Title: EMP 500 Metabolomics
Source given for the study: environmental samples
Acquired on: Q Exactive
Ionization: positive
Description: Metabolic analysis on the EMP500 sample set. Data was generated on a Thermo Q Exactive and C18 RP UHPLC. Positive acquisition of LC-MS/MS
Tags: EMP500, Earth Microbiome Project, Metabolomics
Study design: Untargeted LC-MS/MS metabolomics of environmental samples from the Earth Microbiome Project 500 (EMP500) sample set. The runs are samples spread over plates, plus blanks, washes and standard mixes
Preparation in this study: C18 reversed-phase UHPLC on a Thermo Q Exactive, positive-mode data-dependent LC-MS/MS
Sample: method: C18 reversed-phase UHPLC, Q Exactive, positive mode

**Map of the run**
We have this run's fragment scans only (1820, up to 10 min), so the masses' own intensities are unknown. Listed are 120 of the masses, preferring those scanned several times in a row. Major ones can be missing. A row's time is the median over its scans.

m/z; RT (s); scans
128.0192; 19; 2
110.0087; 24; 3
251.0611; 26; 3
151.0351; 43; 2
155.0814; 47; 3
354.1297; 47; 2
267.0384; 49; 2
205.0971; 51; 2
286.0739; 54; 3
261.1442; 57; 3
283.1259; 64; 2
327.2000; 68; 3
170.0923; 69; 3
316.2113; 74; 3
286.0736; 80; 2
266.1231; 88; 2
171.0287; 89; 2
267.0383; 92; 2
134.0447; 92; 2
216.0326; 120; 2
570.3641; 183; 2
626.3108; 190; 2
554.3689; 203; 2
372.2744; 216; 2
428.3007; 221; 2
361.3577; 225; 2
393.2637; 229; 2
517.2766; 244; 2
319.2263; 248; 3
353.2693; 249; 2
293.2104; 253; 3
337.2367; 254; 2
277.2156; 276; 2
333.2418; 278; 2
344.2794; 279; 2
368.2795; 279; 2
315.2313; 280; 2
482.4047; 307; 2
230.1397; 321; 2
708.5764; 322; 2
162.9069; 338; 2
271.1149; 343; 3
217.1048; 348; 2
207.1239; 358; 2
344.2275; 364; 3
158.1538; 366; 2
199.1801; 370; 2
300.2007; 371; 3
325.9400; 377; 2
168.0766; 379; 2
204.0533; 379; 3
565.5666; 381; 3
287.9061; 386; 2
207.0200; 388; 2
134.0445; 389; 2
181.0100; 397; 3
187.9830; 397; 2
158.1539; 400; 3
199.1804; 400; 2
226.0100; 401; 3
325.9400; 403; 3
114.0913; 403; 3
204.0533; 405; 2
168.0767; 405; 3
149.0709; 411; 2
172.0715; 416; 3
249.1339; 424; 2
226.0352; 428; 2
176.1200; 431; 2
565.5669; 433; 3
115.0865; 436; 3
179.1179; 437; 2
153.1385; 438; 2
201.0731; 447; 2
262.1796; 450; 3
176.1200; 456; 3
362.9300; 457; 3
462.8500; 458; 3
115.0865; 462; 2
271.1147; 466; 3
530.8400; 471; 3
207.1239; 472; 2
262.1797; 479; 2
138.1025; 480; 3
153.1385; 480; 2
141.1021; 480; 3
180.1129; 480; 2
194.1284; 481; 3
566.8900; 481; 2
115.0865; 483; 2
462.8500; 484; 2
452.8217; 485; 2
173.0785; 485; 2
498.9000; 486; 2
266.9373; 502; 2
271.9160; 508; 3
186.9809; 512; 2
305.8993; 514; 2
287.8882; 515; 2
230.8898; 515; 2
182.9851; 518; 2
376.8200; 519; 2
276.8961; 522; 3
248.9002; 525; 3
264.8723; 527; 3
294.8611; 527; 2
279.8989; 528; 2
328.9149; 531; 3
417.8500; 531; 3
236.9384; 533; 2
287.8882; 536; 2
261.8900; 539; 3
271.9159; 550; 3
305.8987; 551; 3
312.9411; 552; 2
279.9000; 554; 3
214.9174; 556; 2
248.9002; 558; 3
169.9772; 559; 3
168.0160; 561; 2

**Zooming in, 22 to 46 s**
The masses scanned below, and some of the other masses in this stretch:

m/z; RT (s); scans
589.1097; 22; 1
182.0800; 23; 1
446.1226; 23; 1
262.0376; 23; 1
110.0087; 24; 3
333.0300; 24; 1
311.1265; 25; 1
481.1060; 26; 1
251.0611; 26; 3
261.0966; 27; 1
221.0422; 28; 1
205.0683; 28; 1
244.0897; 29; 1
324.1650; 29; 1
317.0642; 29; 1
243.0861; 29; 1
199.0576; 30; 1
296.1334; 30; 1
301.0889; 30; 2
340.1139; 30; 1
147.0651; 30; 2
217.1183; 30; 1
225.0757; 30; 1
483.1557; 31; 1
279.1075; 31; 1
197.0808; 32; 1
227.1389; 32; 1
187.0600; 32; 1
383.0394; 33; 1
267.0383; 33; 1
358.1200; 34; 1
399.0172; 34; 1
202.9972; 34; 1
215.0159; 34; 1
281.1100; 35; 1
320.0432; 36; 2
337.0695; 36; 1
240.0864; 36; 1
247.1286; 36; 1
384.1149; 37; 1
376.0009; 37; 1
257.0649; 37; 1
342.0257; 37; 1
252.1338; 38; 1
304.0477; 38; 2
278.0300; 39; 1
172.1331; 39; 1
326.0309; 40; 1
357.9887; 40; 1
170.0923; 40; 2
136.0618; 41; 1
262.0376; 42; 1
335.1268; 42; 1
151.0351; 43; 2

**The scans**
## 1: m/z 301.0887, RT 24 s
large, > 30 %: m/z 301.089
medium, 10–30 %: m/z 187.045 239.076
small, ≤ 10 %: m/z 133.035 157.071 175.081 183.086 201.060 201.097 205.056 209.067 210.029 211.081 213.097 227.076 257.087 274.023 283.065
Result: Best ion formula, uncertain: C11H18NaO8+. A better scan would help confirm this.

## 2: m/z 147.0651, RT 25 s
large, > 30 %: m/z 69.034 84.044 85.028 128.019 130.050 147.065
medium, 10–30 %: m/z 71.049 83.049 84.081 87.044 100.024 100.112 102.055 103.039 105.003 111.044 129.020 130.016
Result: Precursor loses 2 H2O to 111.044, C2H4O2 to 87.044, CH2O2 + H2O to 83.049. Fragments with one fitting formula: 103.039 C4H7O3+, 102.055 C4H8NO2+, 87.044 C4H7O2+, 85.028 C4H5O2+, 84.081 C5H10N+, 84.044 C4H6NO+, 83.049 C5H7O+, 71.049 C4H7O+, 69.034 C4H5O+. Often a marker: 84.081 (lysine or pipecolate immonium), 84.044 (glutamate or glutamine fragment); isomers are possible. No confident formula. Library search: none.

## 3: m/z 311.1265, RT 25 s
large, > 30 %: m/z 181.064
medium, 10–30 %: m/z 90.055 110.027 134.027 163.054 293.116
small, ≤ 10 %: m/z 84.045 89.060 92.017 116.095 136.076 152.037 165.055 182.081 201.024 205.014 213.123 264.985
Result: Likely formula C11H22N2O6S ([M+H]+, ion C11H23N2O6S+). Class: Carboxylic acids and derivatives.
Structure candidates for C11H22N2O6S [M+H]+, most likely first: CC(C)(CO)C(O)C(=O)NCCC(=O)NCCS(=O)O (in silico) 0.20; not listed 0.80
Peak formulas, by exact mass: 90.055 = C3H8NO2+; 110.027 = C2H8NO2S+; 134.027 = C4H8NO2S+ (C7H15NO4 lost); 136.076 = C8H10NO+; 152.037 = C4H10NO3S+ (C7H13NO3 lost); 163.054 = C5H11N2O2S+ (C6H12O4 lost); 165.055 = C9H9O3+; 181.064 = C5H13N2O3S+ (C6H10O3 lost); 293.116 = C11H21N2O5S+ (H2O lost)

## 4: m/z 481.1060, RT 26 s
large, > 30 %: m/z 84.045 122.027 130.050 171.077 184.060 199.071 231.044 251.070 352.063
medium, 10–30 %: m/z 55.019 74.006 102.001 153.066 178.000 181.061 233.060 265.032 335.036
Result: Precursor loses C5H7NO3 to 352.063. Fragments with one fitting formula: 171.077 C7H11N2O3+, 153.066 C7H9N2O2+, 130.050 C5H8NO3+, 84.045 C4H6NO+, 55.019 C3H3O+. Often a marker: 84.045 (glutamate or glutamine fragment); isomers are possible. Tentative formulas, best first: C16H25N4O9S2+, score 0.30; C24H21N2O7S+, score 0.28. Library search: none.

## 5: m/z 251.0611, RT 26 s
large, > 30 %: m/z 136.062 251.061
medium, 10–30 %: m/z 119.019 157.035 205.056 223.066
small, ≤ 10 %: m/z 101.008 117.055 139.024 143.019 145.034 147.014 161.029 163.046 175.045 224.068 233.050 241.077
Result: Precursor loses CO to 223.066, CH2O2 to 205.056, C5H8O4 to 119.019. No confident formula. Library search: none.

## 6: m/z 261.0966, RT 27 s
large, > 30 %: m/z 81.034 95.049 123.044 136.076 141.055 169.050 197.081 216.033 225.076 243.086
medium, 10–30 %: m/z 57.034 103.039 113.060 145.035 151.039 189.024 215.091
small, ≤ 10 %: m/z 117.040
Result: Ion formula C11H17O7+; adduct and structure open.
Peak formulas, by exact mass: 57.034 = C3H5O+; 81.034 = C5H5O+ (C6H12O6 lost); 95.049 = C6H7O+ (C5H10O6 lost); 103.039 = C4H7O3+ (C7H10O4 lost); 113.060 = C6H9O2+ (C5H8O5 lost); 123.044 = C7H7O2+ (C4H10O5 lost); 141.055 = C7H9O3+ (C4H8O4 lost); 151.039 = C8H7O3+; 169.050 = C8H9O4+ (C3H8O3 lost); 197.081 = C10H13O4+ (CH2O2 + H2O lost); 215.091 = C10H15O5+ (CH2O2 lost); 225.076 = C11H13O5+ (2 H2O lost); 243.086 = C11H15O6+ (H2O lost)

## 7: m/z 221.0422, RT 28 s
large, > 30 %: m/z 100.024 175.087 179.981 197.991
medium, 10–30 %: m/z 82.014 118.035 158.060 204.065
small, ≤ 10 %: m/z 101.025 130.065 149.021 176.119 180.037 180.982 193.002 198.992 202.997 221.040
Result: Best ion formula, uncertain: C6H14KO6+. This ion alone may not settle the call. Much of the strong signal is not assigned to this ion.

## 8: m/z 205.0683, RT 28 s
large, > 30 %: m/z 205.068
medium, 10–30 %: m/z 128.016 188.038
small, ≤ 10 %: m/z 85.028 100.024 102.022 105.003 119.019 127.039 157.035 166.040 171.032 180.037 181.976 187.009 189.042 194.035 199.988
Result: Ion formula C6H14NaO6+; adduct and structure open. A better scan would help confirm this.

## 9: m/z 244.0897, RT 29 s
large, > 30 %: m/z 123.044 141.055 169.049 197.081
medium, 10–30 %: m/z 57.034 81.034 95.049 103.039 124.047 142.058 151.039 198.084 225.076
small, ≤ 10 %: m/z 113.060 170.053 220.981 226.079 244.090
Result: Fragments with one fitting formula: 103.039 C4H7O3+, 57.034 C3H5O+. No confident formula. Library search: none.

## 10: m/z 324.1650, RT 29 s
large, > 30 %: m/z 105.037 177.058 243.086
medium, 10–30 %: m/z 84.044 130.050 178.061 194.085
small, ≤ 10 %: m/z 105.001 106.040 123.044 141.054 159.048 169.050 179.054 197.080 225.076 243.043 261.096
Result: Fragments with one fitting formula: 130.050 C5H8NO3+, 123.044 C7H7O2+, 84.044 C4H6NO+. Often a marker: 84.044 (glutamate or glutamine fragment); isomers are possible. No confident formula. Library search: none.

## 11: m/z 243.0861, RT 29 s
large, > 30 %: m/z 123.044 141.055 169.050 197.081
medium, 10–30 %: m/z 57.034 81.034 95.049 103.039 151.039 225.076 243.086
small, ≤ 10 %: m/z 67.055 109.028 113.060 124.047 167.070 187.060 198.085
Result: Ion formula C11H15O6+; adduct and structure open.
Peak formulas, by exact mass: 57.034 = C3H5O+ (C8H10O5 lost); 67.055 = C5H7+ (C6H8O6 lost); 81.034 = C5H5O+ (C6H10O5 lost); 95.049 = C6H7O+ (C5H8O5 lost); 103.039 = C4H7O3+ (C7H8O3 lost); 113.060 = C6H9O2+ (C5H6O4 lost); 123.044 = C7H7O2+ (C4H8O4 lost); 141.055 = C7H9O3+ (C4H6O3 lost); 151.039 = C8H7O3+ (C3H8O3 lost); 167.070 = C9H11O3+ (C2H4O3 lost); 169.050 = C8H9O4+ (C3H6O2 lost); 187.060 = C8H11O5+ (C3H4O lost); 197.081 = C10H13O4+ (CH2O2 lost); 225.076 = C11H13O5+ (H2O lost); 243.086 = C11H15O6+ (precursor)

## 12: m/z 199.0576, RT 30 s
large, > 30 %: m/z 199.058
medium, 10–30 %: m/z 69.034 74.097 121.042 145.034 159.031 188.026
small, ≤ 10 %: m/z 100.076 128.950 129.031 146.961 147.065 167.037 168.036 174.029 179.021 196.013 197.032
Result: Ion formula C7H12NaO5+; adduct and structure open. A better scan would help confirm this.

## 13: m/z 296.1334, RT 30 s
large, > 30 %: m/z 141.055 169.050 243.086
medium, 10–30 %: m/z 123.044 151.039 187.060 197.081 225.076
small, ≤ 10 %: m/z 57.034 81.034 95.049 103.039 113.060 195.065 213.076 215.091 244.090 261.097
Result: A weak lead: MG 8:2;O4, C11H18O8, [M+NH4]+.
Peak formulas, by exact mass: 81.034 = C5H5O+; 95.049 = C6H7O+; 103.039 = C4H7O3+ (C7H15NO5 lost); 123.044 = C7H7O2+; 141.055 = C7H9O3+; 151.039 = C8H7O3+; 169.050 = C8H9O4+; 187.060 = C8H11O5+; 197.081 = C10H13O4+; 215.091 = C10H15O5+; 225.076 = C11H13O5+; 243.086 = C11H15O6+ (2 H2O + NH3 lost); 261.097 = C11H17O7+ (H2O + NH3 lost)

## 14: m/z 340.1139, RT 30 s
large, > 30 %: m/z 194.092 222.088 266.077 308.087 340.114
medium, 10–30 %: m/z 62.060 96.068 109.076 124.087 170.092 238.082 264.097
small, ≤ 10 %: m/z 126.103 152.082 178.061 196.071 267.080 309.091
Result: Best ion formula, uncertain: C14H18N3O7+.
Peak formulas, by exact mass: 62.060 = C2H8NO+; 109.076 = C6H9N2+; 124.087 = C6H10N3+; 126.103 = C6H12N3+; 152.082 = C7H10N3O+ (C7H8O6 lost); 170.092 = C7H12N3O2+ (C7H6O5 lost); 194.092 = C9H12N3O2+ (C5H6O5 lost); 222.088 = C10H12N3O3+ (C4H6O4 lost); 238.082 = C10H12N3O4+ (C4H6O3 lost); 264.097 = C12H14N3O4+ (C2H4O3 lost); 266.077 = C11H12N3O5+ (C3H6O2 lost); 308.087 = C13H14N3O6+ (CH4O lost); 340.114 = C14H18N3O7+ (precursor)

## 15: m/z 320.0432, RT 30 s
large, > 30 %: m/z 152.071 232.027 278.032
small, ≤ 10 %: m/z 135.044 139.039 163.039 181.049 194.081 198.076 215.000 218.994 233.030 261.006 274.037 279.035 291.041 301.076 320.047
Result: Likely formula C11H13NO8S ([M+H]+, ion C11H14NO8S+). Class: Carboxylic acids and derivatives.
Structure candidates for C11H13NO8S [M+H]+, most likely first: CC(=O)NC(Cc1ccc(O)c(OS(=O)(=O)O)c1)C(=O)O (in silico) 0.15; CC(=O)NC(Cc1ccc(OS(=O)(=O)O)c(O)c1)C(=O)O (in silico) 0.06; not listed 0.79
Peak formulas, by exact mass: 135.044 = C8H7O2+ (C3H7NO6S lost); 152.071 = C8H10NO2+ (C3H4O6S lost); 181.049 = C9H9O4+ (C2H5NO4S lost); 198.076 = C9H12NO4+ (C2H2O4S lost); 232.027 = C8H10NO5S+ (C3H4O3 lost); 261.006 = C9H9O7S+ (C2H5NO lost); 274.037 = C10H12NO6S+ (CH2O2 lost); 278.032 = C9H12NO7S+ (C2H2O lost); 320.047 = C11H14NO8S+ (precursor)

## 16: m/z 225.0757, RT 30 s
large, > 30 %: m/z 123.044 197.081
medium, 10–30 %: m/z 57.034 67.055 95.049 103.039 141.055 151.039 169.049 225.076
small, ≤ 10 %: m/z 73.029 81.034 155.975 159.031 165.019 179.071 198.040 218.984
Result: Ion formula C11H13O5+; adduct and structure open.
Peak formulas, by exact mass: 57.034 = C3H5O+ (C8H8O4 lost); 67.055 = C5H7+ (C6H6O5 lost); 81.034 = C5H5O+ (C6H8O4 lost); 95.049 = C6H7O+ (C5H6O4 lost); 103.039 = C4H7O3+ (C7H6O2 lost); 123.044 = C7H7O2+ (C4H6O3 lost); 141.055 = C7H9O3+ (C4H4O2 lost); 151.039 = C8H7O3+ (C3H6O2 lost); 165.019 = C8H5O4+ (C3H8O lost); 169.049 = C8H9O4+ (C3H4O lost); 179.071 = C10H11O3+ (CH2O2 lost); 197.081 = C10H13O4+ (CO lost); 225.076 = C11H13O5+ (precursor)

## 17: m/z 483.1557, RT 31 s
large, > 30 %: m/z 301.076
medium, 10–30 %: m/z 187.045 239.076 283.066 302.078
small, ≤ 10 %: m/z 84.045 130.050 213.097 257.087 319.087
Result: Tentative formulas, best first: C23H28N2NaO6S+, score 0.14. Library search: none.

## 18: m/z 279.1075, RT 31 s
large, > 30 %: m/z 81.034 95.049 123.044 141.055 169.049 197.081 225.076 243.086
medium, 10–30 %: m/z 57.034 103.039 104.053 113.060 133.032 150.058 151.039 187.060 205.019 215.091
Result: Appears at about the same time as scan 13, and the two masses fit one molecule, C11H18O8, as [M+NH4]+ there and [M+H]+ here. That would make the ion C11H19O8+.
Peak formulas, by exact mass: 57.034 = C3H5O+; 81.034 = C5H5O+ (C6H14O7 lost); 95.049 = C6H7O+ (C5H12O7 lost); 103.039 = C4H7O3+ (C7H12O5 lost); 113.060 = C6H9O2+ (C5H10O6 lost); 123.044 = C7H7O2+; 141.055 = C7H9O3+ (C4H10O5 lost); 151.039 = C8H7O3+; 169.049 = C8H9O4+; 187.060 = C8H11O5+ (C3H8O3 lost); 197.081 = C10H13O4+; 215.091 = C10H15O5+ (CH2O2 + H2O lost); 225.076 = C11H13O5+ (3 H2O lost); 243.086 = C11H15O6+ (2 H2O lost)

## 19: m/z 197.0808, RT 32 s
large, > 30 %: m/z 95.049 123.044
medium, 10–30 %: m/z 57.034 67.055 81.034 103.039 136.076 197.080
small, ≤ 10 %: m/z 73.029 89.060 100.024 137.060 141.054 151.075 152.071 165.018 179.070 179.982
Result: Ion formula C10H13O4+; adduct and structure open.
Peak formulas, by exact mass: 57.034 = C3H5O+ (C7H8O3 lost); 67.055 = C5H7+ (C5H6O4 lost); 73.029 = C3H5O2+ (C7H8O2 lost); 81.034 = C5H5O+ (C5H8O3 lost); 95.049 = C6H7O+ (C4H6O3 lost); 103.039 = C4H7O3+ (C6H6O lost); 123.044 = C7H7O2+ (C3H6O2 lost); 137.060 = C8H9O2+ (C2H4O2 lost); 141.054 = C7H9O3+ (C3H4O lost); 151.075 = C9H11O2+ (CH2O2 lost); 179.070 = C10H11O3+ (H2O lost); 197.080 = C10H13O4+ (precursor)

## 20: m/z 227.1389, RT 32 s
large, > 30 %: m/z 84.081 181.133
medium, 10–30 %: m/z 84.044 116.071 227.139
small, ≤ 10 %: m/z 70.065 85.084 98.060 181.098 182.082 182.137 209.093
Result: Level 3: related to the [M+H]+ ion of gamma-L-Glutamyl-L-pipecolic acid, NC(CCC(=O)N1CCCCC1C(=O)O)C(=O)O, with -O2 (-31.9898 Da). That gives C11H18N2O3 ([M+H]+). The scaffold is a hypothesis.
Peak formulas, by exact mass: 70.065 = C4H8N+ (C7H11NO3 lost); 84.044 = C4H6NO+ (C7H13NO2 lost); 84.081 = C5H10N+ (C6H9NO3 lost); 98.060 = C5H8NO+ (C6H11NO2 lost); 116.071 = C5H10NO2+ (C6H9NO lost); 181.098 = C9H13N2O2+ (C2H6O lost); 181.133 = C10H17N2O+ (CH2O2 lost); 227.139 = C11H19N2O3+ (precursor)

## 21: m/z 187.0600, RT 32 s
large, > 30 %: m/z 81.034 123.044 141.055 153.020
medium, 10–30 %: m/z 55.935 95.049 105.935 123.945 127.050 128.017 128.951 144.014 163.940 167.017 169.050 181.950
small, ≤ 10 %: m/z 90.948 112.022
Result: Likely formula C8H10O5 ([M+H]+, ion C8H11O5+).
Peak formulas, by exact mass: 81.034 = C5H5O+ (C3H6O4 lost); 95.049 = C6H7O+ (C2H4O4 lost); 123.044 = C7H7O2+ (CH2O2 + H2O lost); 141.055 = C7H9O3+ (CH2O2 lost); 169.050 = C8H9O4+ (H2O lost)

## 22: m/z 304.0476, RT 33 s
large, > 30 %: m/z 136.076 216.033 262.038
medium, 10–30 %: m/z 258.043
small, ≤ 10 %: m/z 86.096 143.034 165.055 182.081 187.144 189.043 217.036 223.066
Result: Likely formula C11H13NO7S ([M+H]+, ion C11H14NO7S+). Class: Carboxylic acids and derivatives.
Structure candidates for C11H13NO7S [M+H]+, most likely first: 2-acetamido-3-(4-sulfooxyphenyl)propanoic acid, CC(=O)NC(Cc1ccc(OS(=O)(=O)O)cc1)C(=O)O (in silico) 0.22; not listed 0.78
Peak formulas, by exact mass: 136.076 = C8H10NO+ (C3H4O6S lost); 143.034 = C6H7O4+ (C5H7NO3S lost); 165.055 = C9H9O3+ (C2H5NO4S lost); 182.081 = C9H12NO3+ (C2H2O4S lost); 216.033 = C8H10NO4S+ (C3H4O3 lost); 258.043 = C10H12NO5S+ (CH2O2 lost); 262.038 = C9H12NO6S+ (C2H2O lost)

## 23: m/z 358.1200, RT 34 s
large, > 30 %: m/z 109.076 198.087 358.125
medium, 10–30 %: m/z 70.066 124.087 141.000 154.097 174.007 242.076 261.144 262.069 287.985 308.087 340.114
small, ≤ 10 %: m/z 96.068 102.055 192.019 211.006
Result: Fragments with one fitting formula: 154.097 C7H12N3O+, 124.087 C6H10N3+, 109.076 C6H9N2+, 102.055 C4H8NO2+, 70.066 C4H8N+. No confident formula. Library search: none.

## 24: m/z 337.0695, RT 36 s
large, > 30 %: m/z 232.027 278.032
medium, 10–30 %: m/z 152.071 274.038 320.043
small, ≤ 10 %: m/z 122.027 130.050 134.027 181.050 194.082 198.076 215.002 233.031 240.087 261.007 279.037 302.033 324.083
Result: Appears at about the same time as scan 15, and the two masses fit one molecule, C11H13NO8S, as [M+H]+ there and [M+NH4]+ here. That would make the ion C11H17N2O8S+.
Structure candidates for C11H13NO8S [M+NH4]+, most likely first: CC(=O)NC(Cc1ccc(O)c(OS(=O)(=O)O)c1)C(=O)O (in silico) 0.12; CC(=O)NC(Cc1ccc(OS(=O)(=O)O)c(O)c1)C(=O)O (in silico) 0.05; not listed 0.83
Peak formulas, by exact mass: 122.027 = C3H8NO2S+; 152.071 = C8H10NO2+ (C3H7NO6S lost); 181.050 = C9H9O4+ (C2H8N2O4S lost); 198.076 = C9H12NO4+ (C2H5NO4S lost); 232.027 = C8H10NO5S+ (C3H7NO3 lost); 261.007 = C9H9O7S+ (C2H8N2O lost); 274.038 = C10H12NO6S+ (CH5NO2 lost); 278.032 = C9H12NO7S+ (C2H5NO lost); 302.033 = C11H12NO7S+ (H2O + NH3 lost); 320.043 = C11H14NO8S+ (NH3 lost)

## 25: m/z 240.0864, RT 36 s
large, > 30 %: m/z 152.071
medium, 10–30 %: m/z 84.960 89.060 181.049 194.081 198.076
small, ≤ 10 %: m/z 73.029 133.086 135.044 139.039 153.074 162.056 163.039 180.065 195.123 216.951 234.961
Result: Level 3: C11H13NO5 | [M+H]+ | N-Acetyl-3-hydroxy-L-tyrosine or isomer | CC(=O)NC(Cc1ccc(O)c(O)c1)C(=O)O.
Peak formulas, by exact mass: 135.044 = C8H7O2+ (C3H7NO3 lost); 139.039 = C7H7O3+ (C4H7NO2 lost); 152.071 = C8H10NO2+ (C3H4O3 lost); 162.056 = C9H8NO2+ (C2H6O3 lost); 163.039 = C9H7O3+ (C2H7NO2 lost); 180.065 = C9H10NO3+ (C2H4O2 lost); 181.049 = C9H9O4+ (C2H5NO lost); 194.081 = C10H12NO3+ (CH2O2 lost); 198.076 = C9H12NO4+ (C2H2O lost)

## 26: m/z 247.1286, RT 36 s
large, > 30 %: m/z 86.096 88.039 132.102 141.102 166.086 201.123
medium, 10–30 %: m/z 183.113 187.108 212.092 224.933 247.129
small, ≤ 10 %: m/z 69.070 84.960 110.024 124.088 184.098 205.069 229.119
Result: Formula C10H18N2O5, ion [M+H]+. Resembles aspartylleucine (CC(C)CC(NC(=O)C(N)CC(=O)O)C(=O)O) but not peak for peak; possibly an isomer.
Peak formulas, by exact mass: 69.070 = C5H9+ (C5H10N2O5 lost); 86.096 = C5H12N+ (C5H7NO5 lost); 88.039 = C3H6NO2+ (C7H13NO3 lost); 110.024 = C5H4NO2+; 132.102 = C6H14NO2+ (C4H5NO3 lost); 141.102 = C7H13N2O+ (C3H6O4 lost); 166.086 = C9H12NO2+; 183.113 = C9H15N2O2+ (CH2O2 + H2O lost); 184.098 = C9H14NO3+ (CH5NO2 lost); 187.108 = C8H15N2O3+ (C2H4O2 lost); 201.123 = C9H17N2O3+ (CH2O2 lost); 212.092 = C10H14NO4+ (H2O + NH3 lost); 229.119 = C10H17N2O4+ (H2O lost); 247.129 = C10H19N2O5+ (precursor)

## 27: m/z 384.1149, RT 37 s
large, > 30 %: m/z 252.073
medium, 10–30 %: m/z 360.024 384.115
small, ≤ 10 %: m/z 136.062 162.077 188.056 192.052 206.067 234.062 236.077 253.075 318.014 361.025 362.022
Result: C14H17N5O8, seen as [M+H]+. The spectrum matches S-N6-succinyladenosine, O=C(O)CC(Nc1ncnc2c1ncn2C1OC(CO)C(O)C1O)C(=O)O (MSI level 2).
Peak formulas, by exact mass: 136.062 = C5H6N5+ protonated adenine; 162.077 = C7H8N5+; 192.052 = C7H6N5O2+ (C7H12O6 lost); 206.067 = C8H8N5O2+ (C6H10O6 lost); 252.073 = C9H10N5O4+ from *n1cnc2c(NC(CC(=O)O)C(=O)O)ncnc21; 384.115 = C14H18N5O8+ (precursor)

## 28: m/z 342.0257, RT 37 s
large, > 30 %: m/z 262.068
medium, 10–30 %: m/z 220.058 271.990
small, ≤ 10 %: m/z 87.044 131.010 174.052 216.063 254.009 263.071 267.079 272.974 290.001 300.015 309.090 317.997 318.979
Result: Comes out with scan 15, and the two masses fit one molecule, C11H13NO8S, as [M+H]+ there and [M+Na]+ here. The ion is then C11H13NNaO8S+.
Peak formulas, by exact mass: 174.052 = C8H9NNaO2+ (C3H4O6S lost); 220.058 = C9H11NNaO4+ (C2H2O4S lost); 254.009 = C8H9NNaO5S+ (C3H4O3 lost); 262.068 = C11H13NNaO5+ (SO3 lost); 300.015 = C9H11NNaO7S+ (C2H2O lost)

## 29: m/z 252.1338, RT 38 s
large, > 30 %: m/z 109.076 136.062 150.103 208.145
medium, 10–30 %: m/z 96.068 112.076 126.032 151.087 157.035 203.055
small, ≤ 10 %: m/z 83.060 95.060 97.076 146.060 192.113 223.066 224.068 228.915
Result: Best ion formula, uncertain: C12H18N3O3+.
Peak formulas, by exact mass: 83.060 = C4H7N2+ (C8H11NO3 lost); 95.060 = C5H7N2+ (C7H11NO3 lost); 97.076 = C5H9N2+ (C7H9NO3 lost); 109.076 = C6H9N2+ (C6H9NO3 lost); 112.076 = C6H10NO+ (C6H8N2O2 lost); 126.032 = C6H6O3+•; 146.060 = C9H8NO+ (C3H10N2O2 lost); 150.103 = C8H12N3+ (C4H6O3 lost); 151.087 = C8H11N2O+ (C4H7NO2 lost); 192.113 = C10H14N3O+ (C2H4O2 lost); 208.145 = C11H18N3O+ (CO2 lost)

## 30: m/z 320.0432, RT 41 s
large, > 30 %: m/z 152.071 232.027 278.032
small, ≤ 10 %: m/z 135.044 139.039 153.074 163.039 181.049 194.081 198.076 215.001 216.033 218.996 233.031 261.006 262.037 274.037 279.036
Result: Likely formula C11H13NO8S ([M+H]+, ion C11H14NO8S+). Class: Carboxylic acids and derivatives.
Structure candidates for C11H13NO8S [M+H]+, most likely first: CC(=O)NC(Cc1ccc(O)c(OS(=O)(=O)O)c1)C(=O)O (in silico) 0.15; CC(=O)NC(Cc1ccc(OS(=O)(=O)O)c(O)c1)C(=O)O (in silico) 0.06; not listed 0.79
Peak formulas, by exact mass: 135.044 = C8H7O2+ (C3H7NO6S lost); 152.071 = C8H10NO2+ (C3H4O6S lost); 181.049 = C9H9O4+ (C2H5NO4S lost); 198.076 = C9H12NO4+ (C2H2O4S lost); 215.001 = C8H7O5S+ (C3H7NO3 lost); 232.027 = C8H10NO5S+ (C3H4O3 lost); 261.006 = C9H9O7S+ (C2H5NO lost); 274.037 = C10H12NO6S+ (CH2O2 lost); 278.032 = C9H12NO7S+ (C2H2O lost)

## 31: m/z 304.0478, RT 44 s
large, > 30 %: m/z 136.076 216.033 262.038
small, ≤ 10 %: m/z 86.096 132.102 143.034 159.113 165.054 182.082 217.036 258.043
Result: Likely formula C11H13NO7S ([M+H]+, ion C11H14NO7S+). Class: Carboxylic acids and derivatives.
Structure candidates for C11H13NO7S [M+H]+, most likely first: 2-acetamido-3-(4-sulfooxyphenyl)propanoic acid, CC(=O)NC(Cc1ccc(OS(=O)(=O)O)cc1)C(=O)O (in silico) 0.22; not listed 0.78
Peak formulas, by exact mass: 136.076 = C8H10NO+ (C3H4O6S lost); 165.054 = C9H9O3+ (C2H5NO4S lost); 182.082 = C9H12NO3+ (C2H2O4S lost); 216.033 = C8H10NO4S+ (C3H4O3 lost); 258.043 = C10H12NO5S+ (CH2O2 lost); 262.038 = C9H12NO6S+ (C2H2O lost)

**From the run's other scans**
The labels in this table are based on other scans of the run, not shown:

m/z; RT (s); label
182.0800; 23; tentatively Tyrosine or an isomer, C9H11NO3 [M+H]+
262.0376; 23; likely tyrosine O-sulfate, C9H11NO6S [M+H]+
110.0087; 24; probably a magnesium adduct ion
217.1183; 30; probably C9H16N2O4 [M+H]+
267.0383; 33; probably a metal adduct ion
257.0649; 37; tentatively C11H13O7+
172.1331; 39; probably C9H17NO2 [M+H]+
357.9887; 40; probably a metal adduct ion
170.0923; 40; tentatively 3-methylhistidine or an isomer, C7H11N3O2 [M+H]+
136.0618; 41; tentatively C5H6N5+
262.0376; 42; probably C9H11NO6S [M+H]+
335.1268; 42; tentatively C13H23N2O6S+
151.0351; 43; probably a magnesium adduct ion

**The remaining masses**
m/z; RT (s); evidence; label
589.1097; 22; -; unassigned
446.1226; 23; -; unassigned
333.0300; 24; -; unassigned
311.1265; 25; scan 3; probably C11H22N2O6S [M+H]+
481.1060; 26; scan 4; unassigned
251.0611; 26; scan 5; unassigned
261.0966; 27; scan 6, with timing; probably [M+H-H2O]+ of the molecule that gives 296.1334 (tentatively MG 8:2;O4)
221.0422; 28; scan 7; tentatively C6H14KO6+ (the spectrum may be mixed)
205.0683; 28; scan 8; probably C6H14NaO6+
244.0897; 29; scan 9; unassigned
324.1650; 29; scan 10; unassigned
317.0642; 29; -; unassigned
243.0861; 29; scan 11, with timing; probably [M+H-2H2O]+ of the molecule that gives 296.1334 (tentatively MG 8:2;O4)
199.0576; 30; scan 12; probably C7H12NaO5+
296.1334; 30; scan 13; tentatively MG 8:2;O4, C11H18O8 [M+NH4]+
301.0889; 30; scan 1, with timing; probably [M+Na]+ of the molecule that gives 296.1334 (tentatively MG 8:2;O4)
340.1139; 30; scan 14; tentatively C14H18N3O7+
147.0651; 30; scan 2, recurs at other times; unassigned (perhaps background, or a peak's tail)
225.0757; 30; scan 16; C11H13O5+
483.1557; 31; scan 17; unassigned
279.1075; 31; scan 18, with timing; probably [M+H]+ of the molecule that gives 296.1334 (tentatively MG 8:2;O4)
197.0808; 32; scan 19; C10H13O4+
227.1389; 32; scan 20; probably C11H18N2O3 [M+H]+
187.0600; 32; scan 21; probably C8H10O5 [M+H]+
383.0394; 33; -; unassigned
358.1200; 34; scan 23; unassigned
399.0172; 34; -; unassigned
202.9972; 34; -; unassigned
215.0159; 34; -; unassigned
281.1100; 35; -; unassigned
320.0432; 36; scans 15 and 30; probably C11H13NO8S [M+H]+
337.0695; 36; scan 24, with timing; probably [M+NH4]+ of the molecule that gives 320.0432 (C11H13NO8S)
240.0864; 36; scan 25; tentatively N-Acetyl-3-hydroxy-L-tyrosine or an isomer, C11H13NO5 [M+H]+
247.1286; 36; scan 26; tentatively aspartylleucine or an isomer, C10H18N2O5 [M+H]+
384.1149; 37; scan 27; putatively S-N6-succinyladenosine, C14H17N5O8 [M+H]+
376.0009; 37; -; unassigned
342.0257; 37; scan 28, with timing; probably [M+Na]+ of the molecule that gives 320.0432 (C11H13NO8S)
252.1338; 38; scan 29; tentatively C12H18N3O3+
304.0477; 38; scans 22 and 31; probably C11H13NO7S [M+H]+
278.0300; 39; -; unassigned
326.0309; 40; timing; probably [M+Na]+ of the molecule that gives 304.0477 (C11H13NO7S)

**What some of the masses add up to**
- At 30 s, 5 masses probably come from one molecule, tentatively MG 8:2;O4 (C11H18O8): 296.1334 [M+NH4]+, 279.1075 [M+H]+, 301.0889 [M+Na]+, 261.0966 [M+H-H2O]+ and 243.0861 [M+H-2H2O]+.
- At 36 s, 3 masses probably come from one molecule, C11H13NO8S: 320.0432 [M+H]+, 342.0257 [M+Na]+ and 337.0695 [M+NH4]+.
- At 38 s, 2 masses probably come from one molecule, C11H13NO7S: 304.0477 [M+H]+ and 326.0309 [M+Na]+.